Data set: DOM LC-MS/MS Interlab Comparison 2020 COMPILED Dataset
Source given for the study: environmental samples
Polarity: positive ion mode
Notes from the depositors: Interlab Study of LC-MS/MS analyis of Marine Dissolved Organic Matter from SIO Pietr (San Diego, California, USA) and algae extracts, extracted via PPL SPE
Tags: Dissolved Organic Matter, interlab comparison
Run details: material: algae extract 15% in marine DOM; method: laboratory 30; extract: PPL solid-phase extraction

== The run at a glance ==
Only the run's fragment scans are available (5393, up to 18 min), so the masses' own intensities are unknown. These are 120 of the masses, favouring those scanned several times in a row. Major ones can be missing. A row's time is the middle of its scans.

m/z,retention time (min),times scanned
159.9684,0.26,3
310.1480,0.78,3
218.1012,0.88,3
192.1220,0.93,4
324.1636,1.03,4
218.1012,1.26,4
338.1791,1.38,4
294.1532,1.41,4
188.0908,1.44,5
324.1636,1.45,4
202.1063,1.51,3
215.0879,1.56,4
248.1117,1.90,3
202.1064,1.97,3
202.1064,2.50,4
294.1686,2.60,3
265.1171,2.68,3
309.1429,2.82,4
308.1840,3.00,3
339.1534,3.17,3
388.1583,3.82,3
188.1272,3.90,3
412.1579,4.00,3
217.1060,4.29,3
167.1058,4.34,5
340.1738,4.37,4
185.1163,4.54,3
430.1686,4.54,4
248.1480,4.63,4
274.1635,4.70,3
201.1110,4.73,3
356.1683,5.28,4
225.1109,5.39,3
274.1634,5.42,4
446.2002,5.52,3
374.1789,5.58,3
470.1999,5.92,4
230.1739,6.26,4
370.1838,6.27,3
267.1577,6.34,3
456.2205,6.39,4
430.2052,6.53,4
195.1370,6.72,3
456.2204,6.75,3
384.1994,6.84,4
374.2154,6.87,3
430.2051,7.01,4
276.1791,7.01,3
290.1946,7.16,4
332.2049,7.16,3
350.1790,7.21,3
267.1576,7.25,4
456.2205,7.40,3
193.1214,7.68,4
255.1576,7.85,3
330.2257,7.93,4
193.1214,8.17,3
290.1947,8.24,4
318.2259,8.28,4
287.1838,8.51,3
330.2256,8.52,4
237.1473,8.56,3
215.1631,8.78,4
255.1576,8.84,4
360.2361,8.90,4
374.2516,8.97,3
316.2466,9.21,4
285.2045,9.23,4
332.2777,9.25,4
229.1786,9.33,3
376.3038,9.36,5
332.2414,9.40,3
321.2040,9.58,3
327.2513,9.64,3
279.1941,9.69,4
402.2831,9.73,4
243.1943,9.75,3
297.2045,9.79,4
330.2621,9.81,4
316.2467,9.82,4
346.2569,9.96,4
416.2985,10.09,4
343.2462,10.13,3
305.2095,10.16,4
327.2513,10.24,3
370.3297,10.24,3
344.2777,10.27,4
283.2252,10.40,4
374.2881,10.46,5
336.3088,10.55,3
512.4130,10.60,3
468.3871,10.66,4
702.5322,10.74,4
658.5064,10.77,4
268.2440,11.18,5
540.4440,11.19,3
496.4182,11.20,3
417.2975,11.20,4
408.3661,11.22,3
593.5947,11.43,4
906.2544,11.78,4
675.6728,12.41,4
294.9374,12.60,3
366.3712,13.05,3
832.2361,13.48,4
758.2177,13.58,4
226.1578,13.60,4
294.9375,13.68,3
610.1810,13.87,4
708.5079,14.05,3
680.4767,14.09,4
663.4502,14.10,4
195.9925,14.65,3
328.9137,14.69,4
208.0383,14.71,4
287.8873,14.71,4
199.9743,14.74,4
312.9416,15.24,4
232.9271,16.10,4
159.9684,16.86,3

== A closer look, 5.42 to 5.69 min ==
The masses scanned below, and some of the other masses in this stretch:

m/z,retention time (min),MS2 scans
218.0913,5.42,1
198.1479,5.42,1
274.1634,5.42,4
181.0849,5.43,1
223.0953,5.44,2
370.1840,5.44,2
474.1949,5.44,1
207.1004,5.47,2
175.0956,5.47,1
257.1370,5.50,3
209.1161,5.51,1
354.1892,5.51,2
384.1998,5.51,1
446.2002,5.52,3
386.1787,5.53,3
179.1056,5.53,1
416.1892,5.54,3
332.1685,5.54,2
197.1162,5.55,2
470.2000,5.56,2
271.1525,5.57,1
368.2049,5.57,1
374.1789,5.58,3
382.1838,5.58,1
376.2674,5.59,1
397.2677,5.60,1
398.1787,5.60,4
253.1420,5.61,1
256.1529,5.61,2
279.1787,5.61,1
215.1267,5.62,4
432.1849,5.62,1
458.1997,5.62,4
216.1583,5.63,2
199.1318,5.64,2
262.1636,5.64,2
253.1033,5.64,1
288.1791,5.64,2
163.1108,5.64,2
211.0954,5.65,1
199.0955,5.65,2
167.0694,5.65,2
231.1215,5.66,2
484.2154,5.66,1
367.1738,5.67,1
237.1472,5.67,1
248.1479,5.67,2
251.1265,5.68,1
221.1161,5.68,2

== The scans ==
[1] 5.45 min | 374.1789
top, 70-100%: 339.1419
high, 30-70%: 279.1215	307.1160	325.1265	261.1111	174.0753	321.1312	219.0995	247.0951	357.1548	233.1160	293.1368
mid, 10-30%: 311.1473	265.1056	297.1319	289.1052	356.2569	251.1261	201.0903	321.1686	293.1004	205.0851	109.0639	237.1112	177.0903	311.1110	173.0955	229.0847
Composition C17H28NO8+; not identified further.
Annotated peaks: 339.1419 = C17H23O7+; 325.1265 = C16H21O7+; 321.1312 = C17H21O6+; 311.1473 = C16H23O6+; 311.1110 = C15H19O7+; 307.1160 = C16H19O6+; 297.1319 = C15H21O6+; 293.1368 = C16H21O5+; 293.1004 = C15H17O6+; 289.1052 = C16H17O5+; 279.1215 = C15H19O5+; 265.1056 = C14H17O5+; 261.1111 = C15H17O4+; 251.1261 = C14H19O4+; 247.0951 = C14H15O4+; 237.1112 = C13H17O4+; 233.1160 = C14H17O3+; 229.0847 = C14H13O3+; 205.0851 = C12H13O3+; 201.0903 = C13H13O2+; 177.0903 = C11H13O2+; 174.0753 = C7H12NO4+; 173.0955 = C12H13O+; 109.0639 = C7H9O+

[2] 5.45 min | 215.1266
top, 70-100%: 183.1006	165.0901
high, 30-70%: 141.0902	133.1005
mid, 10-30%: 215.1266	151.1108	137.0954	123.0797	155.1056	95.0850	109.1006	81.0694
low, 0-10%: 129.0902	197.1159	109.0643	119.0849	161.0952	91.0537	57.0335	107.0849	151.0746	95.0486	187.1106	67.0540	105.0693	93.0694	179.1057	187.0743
Composition C11H19O4+; not identified further.
Annotated peaks: 215.1266 = precursor; 197.1159 = C11H17O3+; 183.1006 = C10H15O3+; 179.1057 = C11H15O2+; 165.0901 = C10H13O2+; 161.0952 = C11H13O+; 155.1056 = C9H15O2+; 151.1108 = C10H15O+; 151.0746 = C9H11O2+; 141.0902 = C8H13O2+; 137.0954 = C9H13O+; 133.1005 = C10H13+; 129.0902 = C7H13O2+; 123.0797 = C8H11O+; 119.0849 = C9H11+; 109.1006 = C8H13+; 109.0643 = C7H9O+; 107.0849 = C8H11+; 105.0693 = C8H9+; 95.0850 = C7H11+; 95.0486 = C6H7O+; 93.0694 = C7H9+; 91.0537 = C7H7+; 81.0694 = C6H9+; 67.0540 = C5H7+; 57.0335 = C3H5O+

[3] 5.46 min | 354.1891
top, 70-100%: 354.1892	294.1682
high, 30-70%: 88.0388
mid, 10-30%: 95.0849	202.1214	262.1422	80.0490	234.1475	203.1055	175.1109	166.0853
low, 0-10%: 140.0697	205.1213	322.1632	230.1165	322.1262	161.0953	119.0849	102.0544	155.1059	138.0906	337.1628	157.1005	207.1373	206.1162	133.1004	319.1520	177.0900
Composition C18H28NO6+; not identified further.
Annotated peaks: 354.1892 = precursor; 337.1628 = C18H25O6+; 322.1632 = C17H24NO5+; 319.1520 = C18H23O5+; 294.1682 = C16H24NO4+; 262.1422 = C15H20NO3+; 234.1475 = C14H20NO2+; 207.1373 = C13H19O2+; 206.1162 = C12H16NO2+; 205.1213 = C13H17O2+; 203.1055 = C13H15O2+; 202.1214 = C13H16NO+; 177.0900 = C11H13O2+; 175.1109 = C12H15O+; 166.0853 = C9H12NO2+; 161.0953 = C11H13O+; 157.1005 = C12H13+; 155.1059 = C9H15O2+; 140.0697 = C7H10NO2+; 138.0906 = C8H12NO+; 133.1004 = C10H13+; 119.0849 = C9H11+; 102.0544 = C4H8NO2+; 95.0849 = C7H11+; 88.0388 = C3H6NO2+; 80.0490 = C5H6N+

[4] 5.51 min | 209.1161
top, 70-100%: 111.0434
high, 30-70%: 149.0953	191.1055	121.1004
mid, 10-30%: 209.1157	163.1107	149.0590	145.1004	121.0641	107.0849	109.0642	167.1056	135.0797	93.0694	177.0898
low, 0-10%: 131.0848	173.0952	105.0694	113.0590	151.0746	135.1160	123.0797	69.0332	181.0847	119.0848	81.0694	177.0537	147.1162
Composition C12H17O3+; not identified further.
Annotated peaks: 209.1157 = precursor; 191.1055 = C12H15O2+; 181.0847 = C10H13O3+; 177.0898 = C11H13O2+; 173.0952 = C12H13O+; 167.1056 = C10H15O2+; 163.1107 = C11H15O+; 151.0746 = C9H11O2+; 149.0953 = C10H13O+; 149.0590 = C9H9O2+; 147.1162 = C11H15+; 145.1004 = C11H13+; 135.1160 = C10H15+; 135.0797 = C9H11O+; 131.0848 = C10H11+; 123.0797 = C8H11O+; 121.1004 = C9H13+; 121.0641 = C8H9O+; 119.0848 = C9H11+; 113.0590 = C6H9O2+; 111.0434 = C6H7O2+; 109.0642 = C7H9O+; 107.0849 = C8H11+; 105.0694 = C8H9+; 93.0694 = C7H9+; 81.0694 = C6H9+; 69.0332 = C4H5O+

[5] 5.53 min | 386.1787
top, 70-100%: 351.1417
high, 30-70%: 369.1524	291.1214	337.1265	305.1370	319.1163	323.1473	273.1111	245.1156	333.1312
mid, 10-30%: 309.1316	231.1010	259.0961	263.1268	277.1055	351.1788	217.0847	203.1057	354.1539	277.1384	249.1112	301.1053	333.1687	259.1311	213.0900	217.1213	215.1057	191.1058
Ion C18H28NO8+, likely [M+NH4]+ of C18H24O8; structure open.
Annotated peaks: 369.1524 = C18H25O8+; 351.1417 = C18H23O7+; 337.1265 = C17H21O7+; 333.1312 = C18H21O6+; 323.1473 = C17H23O6+; 319.1163 = C17H19O6+; 309.1316 = C16H21O6+; 305.1370 = C17H21O5+; 301.1053 = C17H17O5+; 291.1214 = C16H19O5+; 277.1055 = C15H17O5+; 273.1111 = C16H17O4+; 263.1268 = C15H19O4+; 259.1311 = C16H19O3+; 249.1112 = C14H17O4+; 245.1156 = C15H17O3+; 217.1213 = C14H17O2+; 203.1057 = C13H15O2+; 191.1058 = C12H15O2+

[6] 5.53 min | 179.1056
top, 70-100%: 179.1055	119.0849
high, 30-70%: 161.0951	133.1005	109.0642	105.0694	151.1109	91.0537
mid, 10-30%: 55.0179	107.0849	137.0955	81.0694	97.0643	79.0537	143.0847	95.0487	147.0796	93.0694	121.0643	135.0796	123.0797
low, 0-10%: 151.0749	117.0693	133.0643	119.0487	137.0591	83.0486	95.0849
Composition C11H15O2+; not identified further.
Annotated peaks: 179.1055 = precursor; 161.0951 = C11H13O+; 151.1109 = C10H15O+; 151.0749 = C9H11O2+; 147.0796 = C10H11O+; 143.0847 = C11H11+; 137.0955 = C9H13O+; 137.0591 = C8H9O2+; 135.0796 = C9H11O+; 133.1005 = C10H13+; 133.0643 = C9H9O+; 123.0797 = C8H11O+; 121.0643 = C8H9O+; 119.0849 = C9H11+; 119.0487 = C8H7O+; 117.0693 = C9H9+; 109.0642 = C7H9O+; 107.0849 = C8H11+; 105.0694 = C8H9+; 97.0643 = C6H9O+; 95.0849 = C7H11+; 95.0487 = C6H7O+; 93.0694 = C7H9+; 91.0537 = C7H7+; 83.0486 = C5H7O+; 81.0694 = C6H9+; 79.0537 = C6H7+; 55.0179 = C3H3O+

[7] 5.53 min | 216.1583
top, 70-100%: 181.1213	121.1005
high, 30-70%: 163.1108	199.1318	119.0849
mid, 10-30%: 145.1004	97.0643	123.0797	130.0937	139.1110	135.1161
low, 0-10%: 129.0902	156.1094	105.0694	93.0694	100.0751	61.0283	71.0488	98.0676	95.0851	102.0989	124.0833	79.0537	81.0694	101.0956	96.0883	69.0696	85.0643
Ion C11H22NO3+, likely [M+NH4]+ of C11H18O3; structure open.
Annotated peaks: 199.1318 = C11H19O3+; 181.1213 = C11H17O2+; 163.1108 = C11H15O+; 145.1004 = C11H13+; 139.1110 = C9H15O+; 135.1161 = C10H15+; 129.0902 = C7H13O2+; 123.0797 = C8H11O+; 121.1005 = C9H13+; 119.0849 = C9H11+; 105.0694 = C8H9+; 97.0643 = C6H9O+; 93.0694 = C7H9+; 71.0488 = C4H7O+; 61.0283 = C2H5O2+
Chance of each structure for C11H18O3 [M+NH4]+: 5-(6-oxoheptyl)oxolan-2-one, CC(=O)CCCCCC1CCC(=O)O1: 0.30; undecane-2,5,10-trione, CC(=O)CCCCC(=O)CCC(C)=O: 0.12; CC(=O)CCCCC1OC(=O)CC1C (in silico): 0.04; not listed: 0.54

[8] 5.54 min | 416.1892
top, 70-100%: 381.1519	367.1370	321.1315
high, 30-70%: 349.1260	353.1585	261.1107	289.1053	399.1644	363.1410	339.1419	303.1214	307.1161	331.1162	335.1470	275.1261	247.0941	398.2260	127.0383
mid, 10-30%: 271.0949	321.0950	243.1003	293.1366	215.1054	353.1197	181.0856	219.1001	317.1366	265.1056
Ion C19H30NO9+, likely [M+NH4]+ of C19H26O9; structure open.
Annotated peaks: 381.1519 = C19H25O8+; 367.1370 = C18H23O8+; 363.1410 = C19H23O7+; 353.1585 = C18H25O7+; 349.1260 = C18H21O7+; 339.1419 = C17H23O7+; 335.1470 = C18H23O6+; 331.1162 = C18H19O6+; 321.1315 = C17H21O6+; 321.0950 = C16H17O7+; 317.1366 = C18H21O5+; 307.1161 = C16H19O6+; 303.1214 = C17H19O5+; 293.1366 = C16H21O5+; 289.1053 = C16H17O5+; 275.1261 = C16H19O4+; 271.0949 = C16H15O4+; 265.1056 = C14H17O5+; 219.1001 = C13H15O3+; 215.1054 = C14H15O2+; 181.0856 = C10H13O3+; 127.0383 = C6H7O3+

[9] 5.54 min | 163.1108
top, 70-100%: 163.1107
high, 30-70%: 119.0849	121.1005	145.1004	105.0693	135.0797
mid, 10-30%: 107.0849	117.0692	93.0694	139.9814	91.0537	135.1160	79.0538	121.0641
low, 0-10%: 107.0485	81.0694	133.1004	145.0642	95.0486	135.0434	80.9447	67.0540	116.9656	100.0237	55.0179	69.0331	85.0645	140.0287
Composition C11H15O+; not identified further.
Annotated peaks: 145.1004 = C11H13+; 135.1160 = C10H15+; 135.0797 = C9H11O+; 133.1004 = C10H13+; 121.1005 = C9H13+; 121.0641 = C8H9O+; 119.0849 = C9H11+; 117.0692 = C9H9+; 107.0849 = C8H11+; 107.0485 = C7H7O+; 105.0693 = C8H9+; 95.0486 = C6H7O+; 93.0694 = C7H9+; 91.0537 = C7H7+; 85.0645 = C5H9O+; 81.0694 = C6H9+; 79.0538 = C6H7+; 69.0331 = C4H5O+; 67.0540 = C5H7+; 55.0179 = C3H3O+

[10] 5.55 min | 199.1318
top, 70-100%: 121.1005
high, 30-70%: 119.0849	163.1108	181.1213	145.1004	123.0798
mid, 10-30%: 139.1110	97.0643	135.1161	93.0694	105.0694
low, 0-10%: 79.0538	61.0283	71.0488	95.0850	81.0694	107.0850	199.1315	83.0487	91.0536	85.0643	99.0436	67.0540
Composition C11H19O3+; not identified further.
Annotated peaks: 199.1315 = precursor; 181.1213 = C11H17O2+; 163.1108 = C11H15O+; 145.1004 = C11H13+; 139.1110 = C9H15O+; 135.1161 = C10H15+; 123.0798 = C8H11O+; 121.1005 = C9H13+; 119.0849 = C9H11+; 107.0850 = C8H11+; 105.0694 = C8H9+; 97.0643 = C6H9O+; 95.0850 = C7H11+; 93.0694 = C7H9+; 81.0694 = C6H9+; 79.0538 = C6H7+; 71.0488 = C4H7O+; 61.0283 = C2H5O2+

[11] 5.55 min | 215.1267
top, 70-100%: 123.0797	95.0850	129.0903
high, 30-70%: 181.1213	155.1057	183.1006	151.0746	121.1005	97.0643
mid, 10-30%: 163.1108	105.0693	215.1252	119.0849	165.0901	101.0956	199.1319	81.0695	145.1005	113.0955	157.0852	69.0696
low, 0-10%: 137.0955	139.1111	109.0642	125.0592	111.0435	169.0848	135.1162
Composition C11H19O4+; not identified further.
Annotated peaks: 215.1252 = precursor; 183.1006 = C10H15O3+; 169.0848 = C9H13O3+; 165.0901 = C10H13O2+; 157.0852 = C8H13O3+; 155.1057 = C9H15O2+; 151.0746 = C9H11O2+; 139.1111 = C9H15O+; 137.0955 = C9H13O+; 135.1162 = C10H15+; 129.0903 = C7H13O2+; 125.0592 = C7H9O2+; 123.0797 = C8H11O+; 121.1005 = C9H13+; 119.0849 = C9H11+; 113.0955 = C7H13O+; 111.0435 = C6H7O2+; 109.0642 = C7H9O+; 105.0693 = C8H9+; 101.0956 = C6H13O+; 97.0643 = C6H9O+; 95.0850 = C7H11+; 81.0695 = C6H9+; 69.0696 = C5H9+

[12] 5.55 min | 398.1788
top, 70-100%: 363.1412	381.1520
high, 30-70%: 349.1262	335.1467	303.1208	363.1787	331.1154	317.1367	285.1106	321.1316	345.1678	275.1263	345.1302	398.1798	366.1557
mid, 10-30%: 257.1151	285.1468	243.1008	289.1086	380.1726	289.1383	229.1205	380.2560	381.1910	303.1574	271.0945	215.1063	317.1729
Ion C19H28NO8+, likely [M+NH4]+ of C19H24O8; structure open.
Annotated peaks: 398.1798 = precursor; 381.1520 = C19H25O8+; 363.1412 = C19H23O7+; 349.1262 = C18H21O7+; 335.1467 = C18H23O6+; 331.1154 = C18H19O6+; 321.1316 = C17H21O6+; 317.1367 = C18H21O5+; 303.1574 = C18H23O4+; 303.1208 = C17H19O5+; 285.1468 = C18H21O3+; 285.1106 = C17H17O4+; 275.1263 = C16H19O4+; 271.0945 = C16H15O4+; 257.1151 = C16H17O3+; 229.1205 = C15H17O2+; 215.1063 = C14H15O2+

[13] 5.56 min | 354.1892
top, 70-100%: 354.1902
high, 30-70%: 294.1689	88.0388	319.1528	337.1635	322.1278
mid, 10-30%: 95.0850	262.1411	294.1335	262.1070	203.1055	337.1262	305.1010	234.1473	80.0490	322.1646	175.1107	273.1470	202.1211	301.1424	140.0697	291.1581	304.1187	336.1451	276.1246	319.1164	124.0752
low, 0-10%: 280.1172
Composition C18H28NO6+; not identified further.
Annotated peaks: 354.1902 = precursor; 337.1635 = C18H25O6+; 319.1528 = C18H23O5+; 301.1424 = C18H21O4+; 294.1689 = C16H24NO4+; 291.1581 = C17H23O4+; 280.1172 = C14H18NO5+; 273.1470 = C17H21O3+; 234.1473 = C14H20NO2+; 203.1055 = C13H15O2+; 202.1211 = C13H16NO+; 175.1107 = C12H15O+; 140.0697 = C7H10NO2+; 124.0752 = C7H10NO+; 95.0850 = C7H11+; 88.0388 = C3H6NO2+; 80.0490 = C5H6N+

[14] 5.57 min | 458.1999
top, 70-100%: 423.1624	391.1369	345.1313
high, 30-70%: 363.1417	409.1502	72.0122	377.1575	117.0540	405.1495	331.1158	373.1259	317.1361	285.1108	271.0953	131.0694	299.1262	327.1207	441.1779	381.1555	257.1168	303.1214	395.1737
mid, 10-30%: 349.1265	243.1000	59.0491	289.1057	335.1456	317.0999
Ion C21H32NO10+, likely [M+NH4]+ of C21H28O10; structure open.
Annotated peaks: 423.1624 = C21H27O9+; 391.1369 = C20H23O8+; 377.1575 = C20H25O7+; 373.1259 = C20H21O7+; 363.1417 = C19H23O7+; 349.1265 = C18H21O7+; 345.1313 = C19H21O6+; 331.1158 = C18H19O6+; 327.1207 = C19H19O5+; 317.1361 = C18H21O5+; 299.1262 = C18H19O4+; 243.1000 = C15H15O3+; 131.0694 = C6H11O3+; 117.0540 = C5H9O3+; 59.0491 = C3H7O+

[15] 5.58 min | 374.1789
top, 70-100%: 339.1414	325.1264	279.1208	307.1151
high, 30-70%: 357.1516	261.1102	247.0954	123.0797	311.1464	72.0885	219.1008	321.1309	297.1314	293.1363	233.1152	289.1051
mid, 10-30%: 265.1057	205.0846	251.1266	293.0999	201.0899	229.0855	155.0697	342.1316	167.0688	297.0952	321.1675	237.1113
Ion C17H28NO8+, likely [M+NH4]+ of C17H24O8; structure open.
Annotated peaks: 357.1516 = C17H25O8+; 339.1414 = C17H23O7+; 325.1264 = C16H21O7+; 321.1309 = C17H21O6+; 311.1464 = C16H23O6+; 307.1151 = C16H19O6+; 297.1314 = C15H21O6+; 297.0952 = C14H17O7+; 293.1363 = C16H21O5+; 293.0999 = C15H17O6+; 289.1051 = C16H17O5+; 279.1208 = C15H19O5+; 265.1057 = C14H17O5+; 261.1102 = C15H17O4+; 251.1266 = C14H19O4+; 247.0954 = C14H15O4+; 237.1113 = C13H17O4+; 233.1152 = C14H17O3+; 229.0855 = C14H13O3+; 205.0846 = C12H13O3+; 201.0899 = C13H13O2+; 167.0688 = C9H11O3+; 155.0697 = C8H11O3+; 123.0797 = C8H11O+

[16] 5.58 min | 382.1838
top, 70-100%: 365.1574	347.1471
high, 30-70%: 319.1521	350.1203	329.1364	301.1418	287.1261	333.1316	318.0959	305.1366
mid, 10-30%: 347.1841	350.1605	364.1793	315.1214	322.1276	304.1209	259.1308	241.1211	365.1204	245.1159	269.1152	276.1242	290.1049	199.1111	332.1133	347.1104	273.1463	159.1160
Composition C19H28NO7+; not identified further.
Annotated peaks: 365.1574 = C19H25O7+; 347.1471 = C19H23O6+; 333.1316 = C18H21O6+; 329.1364 = C19H21O5+; 322.1276 = C16H20NO6+; 319.1521 = C18H23O5+; 315.1214 = C18H19O5+; 305.1366 = C17H21O5+; 301.1418 = C18H21O4+; 287.1261 = C17H19O4+; 273.1463 = C17H21O3+; 269.1152 = C17H17O3+; 259.1308 = C16H19O3+; 245.1159 = C15H17O3+; 241.1211 = C16H17O2+; 199.1111 = C14H15O+; 159.1160 = C12H15+

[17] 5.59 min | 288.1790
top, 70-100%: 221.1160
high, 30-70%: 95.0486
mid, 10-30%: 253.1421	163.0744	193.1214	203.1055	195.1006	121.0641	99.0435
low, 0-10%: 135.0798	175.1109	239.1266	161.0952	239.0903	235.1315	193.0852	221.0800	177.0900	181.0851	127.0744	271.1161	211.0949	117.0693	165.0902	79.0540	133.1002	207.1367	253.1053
Ion C14H26NO5+, likely [M+NH4]+ of C14H22O5; structure open.
Annotated peaks: 253.1421 = C14H21O4+; 239.1266 = C13H19O4+; 235.1315 = C14H19O3+; 221.1160 = C13H17O3+; 203.1055 = C13H15O2+; 195.1006 = C11H15O3+; 193.1214 = C12H17O2+; 193.0852 = C11H13O3+; 175.1109 = C12H15O+; 161.0952 = C11H13O+; 135.0798 = C9H11O+; 121.0641 = C8H9O+; 99.0435 = C5H7O2+; 95.0486 = C6H7O+

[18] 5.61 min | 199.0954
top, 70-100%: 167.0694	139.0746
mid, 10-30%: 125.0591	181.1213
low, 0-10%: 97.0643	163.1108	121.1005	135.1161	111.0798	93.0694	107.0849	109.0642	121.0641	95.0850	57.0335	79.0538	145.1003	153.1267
Composition C10H15O4+; not identified further.
Annotated peaks: 167.0694 = C9H11O3+; 139.0746 = C8H11O2+; 125.0591 = C7H9O2+; 121.1005 = C9H13+; 111.0798 = C7H11O+; 107.0849 = C8H11+; 97.0643 = C6H9O+; 93.0694 = C7H9+

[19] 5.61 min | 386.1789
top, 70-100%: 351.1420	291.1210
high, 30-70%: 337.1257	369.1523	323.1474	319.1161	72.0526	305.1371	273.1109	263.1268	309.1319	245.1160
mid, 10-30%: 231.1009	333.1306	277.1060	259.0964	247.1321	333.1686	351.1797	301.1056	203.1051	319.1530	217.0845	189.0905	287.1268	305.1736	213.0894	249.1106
Ion C18H28NO8+, likely [M+NH4]+ of C18H24O8; structure open.
Annotated peaks: 369.1523 = C18H25O8+; 351.1420 = C18H23O7+; 337.1257 = C17H21O7+; 333.1306 = C18H21O6+; 323.1474 = C17H23O6+; 319.1161 = C17H19O6+; 309.1319 = C16H21O6+; 305.1371 = C17H21O5+; 301.1056 = C17H17O5+; 291.1210 = C16H19O5+; 287.1268 = C17H19O4+; 277.1060 = C15H17O5+; 273.1109 = C16H17O4+; 263.1268 = C15H19O4+; 249.1106 = C14H17O4+; 247.1321 = C15H19O3+; 245.1160 = C15H17O3+; 203.1051 = C13H15O2+; 189.0905 = C12H13O2+

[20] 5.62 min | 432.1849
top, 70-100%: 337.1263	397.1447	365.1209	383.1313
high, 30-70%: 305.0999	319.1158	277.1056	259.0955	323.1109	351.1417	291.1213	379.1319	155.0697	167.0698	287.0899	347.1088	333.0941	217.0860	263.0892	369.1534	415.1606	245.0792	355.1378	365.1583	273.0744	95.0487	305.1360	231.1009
Ion C19H30NO10+, likely [M+NH4]+ of C19H26O10; structure open.
Annotated peaks: 383.1313 = C18H23O9+; 369.1534 = C18H25O8+; 365.1209 = C18H21O8+; 355.1378 = C17H23O8+; 351.1417 = C18H23O7+; 337.1263 = C17H21O7+; 333.0941 = C17H17O7+; 323.1109 = C16H19O7+; 319.1158 = C17H19O6+; 305.1360 = C17H21O5+; 305.0999 = C16H17O6+; 291.1213 = C16H19O5+; 287.0899 = C16H15O5+; 231.1009 = C14H15O3+; 167.0698 = C9H11O3+; 155.0697 = C8H11O3+; 95.0487 = C6H7O+

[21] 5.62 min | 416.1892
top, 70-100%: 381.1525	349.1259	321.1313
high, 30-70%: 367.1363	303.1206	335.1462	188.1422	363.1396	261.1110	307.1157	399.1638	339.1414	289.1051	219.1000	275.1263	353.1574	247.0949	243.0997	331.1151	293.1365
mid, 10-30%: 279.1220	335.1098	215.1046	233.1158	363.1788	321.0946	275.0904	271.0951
Composition C19H30NO9+; not identified further.
Annotated peaks: 399.1638 = C19H27O9+; 381.1525 = C19H25O8+; 367.1363 = C18H23O8+; 353.1574 = C18H25O7+; 349.1259 = C18H21O7+; 339.1414 = C17H23O7+; 335.1462 = C18H23O6+; 335.1098 = C17H19O7+; 331.1151 = C18H19O6+; 321.1313 = C17H21O6+; 321.0946 = C16H17O7+; 307.1157 = C16H19O6+; 303.1206 = C17H19O5+; 293.1365 = C16H21O5+; 289.1051 = C16H17O5+; 279.1220 = C15H19O5+; 275.1263 = C16H19O4+; 271.0951 = C16H15O4+; 233.1158 = C14H17O3+; 219.1000 = C13H15O3+; 215.1046 = C14H15O2+; 188.1422 = C13H18N+

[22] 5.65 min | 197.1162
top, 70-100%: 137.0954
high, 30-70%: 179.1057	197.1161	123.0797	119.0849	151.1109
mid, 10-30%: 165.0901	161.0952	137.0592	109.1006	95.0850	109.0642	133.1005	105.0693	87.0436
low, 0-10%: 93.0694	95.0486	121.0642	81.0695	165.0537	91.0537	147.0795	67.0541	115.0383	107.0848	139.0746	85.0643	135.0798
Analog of Methyl jasmonate (CCC=CCC1C(=O)CCC1CC(=O)OC); mass difference -28.0313, -C2H4. Formula C11H16O3, [M+H]+. The link is tentative.
Annotated peaks: 197.1161 = precursor; 179.1057 = C11H15O2+; 165.0901 = C10H13O2+; 161.0952 = C11H13O+; 151.1109 = C10H15O+; 147.0795 = C10H11O+; 137.0954 = C9H13O+; 137.0592 = C8H9O2+; 133.1005 = C10H13+; 123.0797 = C8H11O+; 121.0642 = C8H9O+; 119.0849 = C9H11+; 109.1006 = C8H13+; 109.0642 = C7H9O+; 107.0848 = C8H11+; 105.0693 = C8H9+; 95.0850 = C7H11+; 95.0486 = C6H7O+; 93.0694 = C7H9+; 91.0537 = C7H7+; 85.0643 = C5H9O+; 81.0695 = C6H9+; 67.0541 = C5H7+

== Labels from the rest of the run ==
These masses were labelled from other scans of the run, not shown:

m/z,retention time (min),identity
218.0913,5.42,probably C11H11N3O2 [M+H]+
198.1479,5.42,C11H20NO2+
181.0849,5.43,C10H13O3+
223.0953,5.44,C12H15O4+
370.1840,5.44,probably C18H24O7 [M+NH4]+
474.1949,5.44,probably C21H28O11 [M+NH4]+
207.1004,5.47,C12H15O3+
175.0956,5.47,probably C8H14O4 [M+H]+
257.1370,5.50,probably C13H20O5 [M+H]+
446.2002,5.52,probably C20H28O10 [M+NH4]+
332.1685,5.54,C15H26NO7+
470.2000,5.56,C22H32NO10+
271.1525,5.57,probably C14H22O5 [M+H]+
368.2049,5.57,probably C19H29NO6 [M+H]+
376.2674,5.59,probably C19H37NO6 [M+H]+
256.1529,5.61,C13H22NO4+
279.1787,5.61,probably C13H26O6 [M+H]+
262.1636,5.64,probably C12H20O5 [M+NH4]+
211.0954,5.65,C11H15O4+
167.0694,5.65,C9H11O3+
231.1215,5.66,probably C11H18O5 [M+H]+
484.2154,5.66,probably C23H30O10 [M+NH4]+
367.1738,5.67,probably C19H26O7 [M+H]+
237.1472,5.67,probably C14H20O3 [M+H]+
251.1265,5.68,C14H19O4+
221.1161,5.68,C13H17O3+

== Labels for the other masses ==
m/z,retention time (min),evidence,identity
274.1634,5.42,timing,probably [M+NH4]+ of the molecule that gives 257.1370 (C13H20O5)
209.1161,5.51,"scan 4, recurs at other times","C12H17O3+ (perhaps background, or a peak's tail)"
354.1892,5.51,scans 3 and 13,C18H28NO6+
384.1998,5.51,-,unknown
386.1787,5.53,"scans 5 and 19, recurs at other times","probably C18H24O8 [M+NH4]+ (perhaps background, or a peak's tail)"
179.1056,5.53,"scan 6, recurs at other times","C11H15O2+ (perhaps background, or a peak's tail)"
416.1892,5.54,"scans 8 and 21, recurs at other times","probably C19H26O9 [M+NH4]+ (perhaps background, or a peak's tail)"
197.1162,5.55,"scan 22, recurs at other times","probably C11H16O3 [M+H]+ (perhaps background, or a peak's tail)"
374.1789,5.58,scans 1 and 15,probably C17H24O8 [M+NH4]+
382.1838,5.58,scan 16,C19H28NO7+
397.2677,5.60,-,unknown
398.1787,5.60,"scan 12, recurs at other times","probably C19H24O8 [M+NH4]+ (perhaps background, or a peak's tail)"
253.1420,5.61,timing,probably [M+H-H2O]+ of the molecule that gives 271.1525 (C14H22O5)
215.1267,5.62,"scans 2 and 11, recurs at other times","C11H19O4+ (perhaps background, or a peak's tail)"
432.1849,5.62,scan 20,probably C19H26O10 [M+NH4]+
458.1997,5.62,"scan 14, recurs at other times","probably C21H28O10 [M+NH4]+ (perhaps background, or a peak's tail)"
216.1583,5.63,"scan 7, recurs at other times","probably C11H18O3 [M+NH4]+ (perhaps background, or a peak's tail)"
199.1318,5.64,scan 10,C11H19O3+
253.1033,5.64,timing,probably [M+Na]+ of the molecule that gives 231.1215 (C11H18O5)
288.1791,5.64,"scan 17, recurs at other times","probably C14H22O5 [M+NH4]+ (perhaps background, or a peak's tail)"
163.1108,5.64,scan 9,C11H15O+
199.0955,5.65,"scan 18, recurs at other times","C10H15O4+ (perhaps background, or a peak's tail)"
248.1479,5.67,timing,probably [M+NH4]+ of the molecule that gives 231.1215 (C11H18O5)

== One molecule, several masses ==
- At 5.50 min, 2 masses probably come from one molecule, C13H20O5: 257.1370 [M+H]+ and 274.1634 [M+NH4]+.
- At 5.57 min, 2 masses probably come from one molecule, C14H22O5: 271.1525 [M+H]+ and 253.1420 [M+H-H2O]+.
- At 5.66 min, 3 masses probably come from one molecule, C11H18O5: 231.1215 [M+H]+, 253.1033 [M+Na]+ and 248.1479 [M+NH4]+.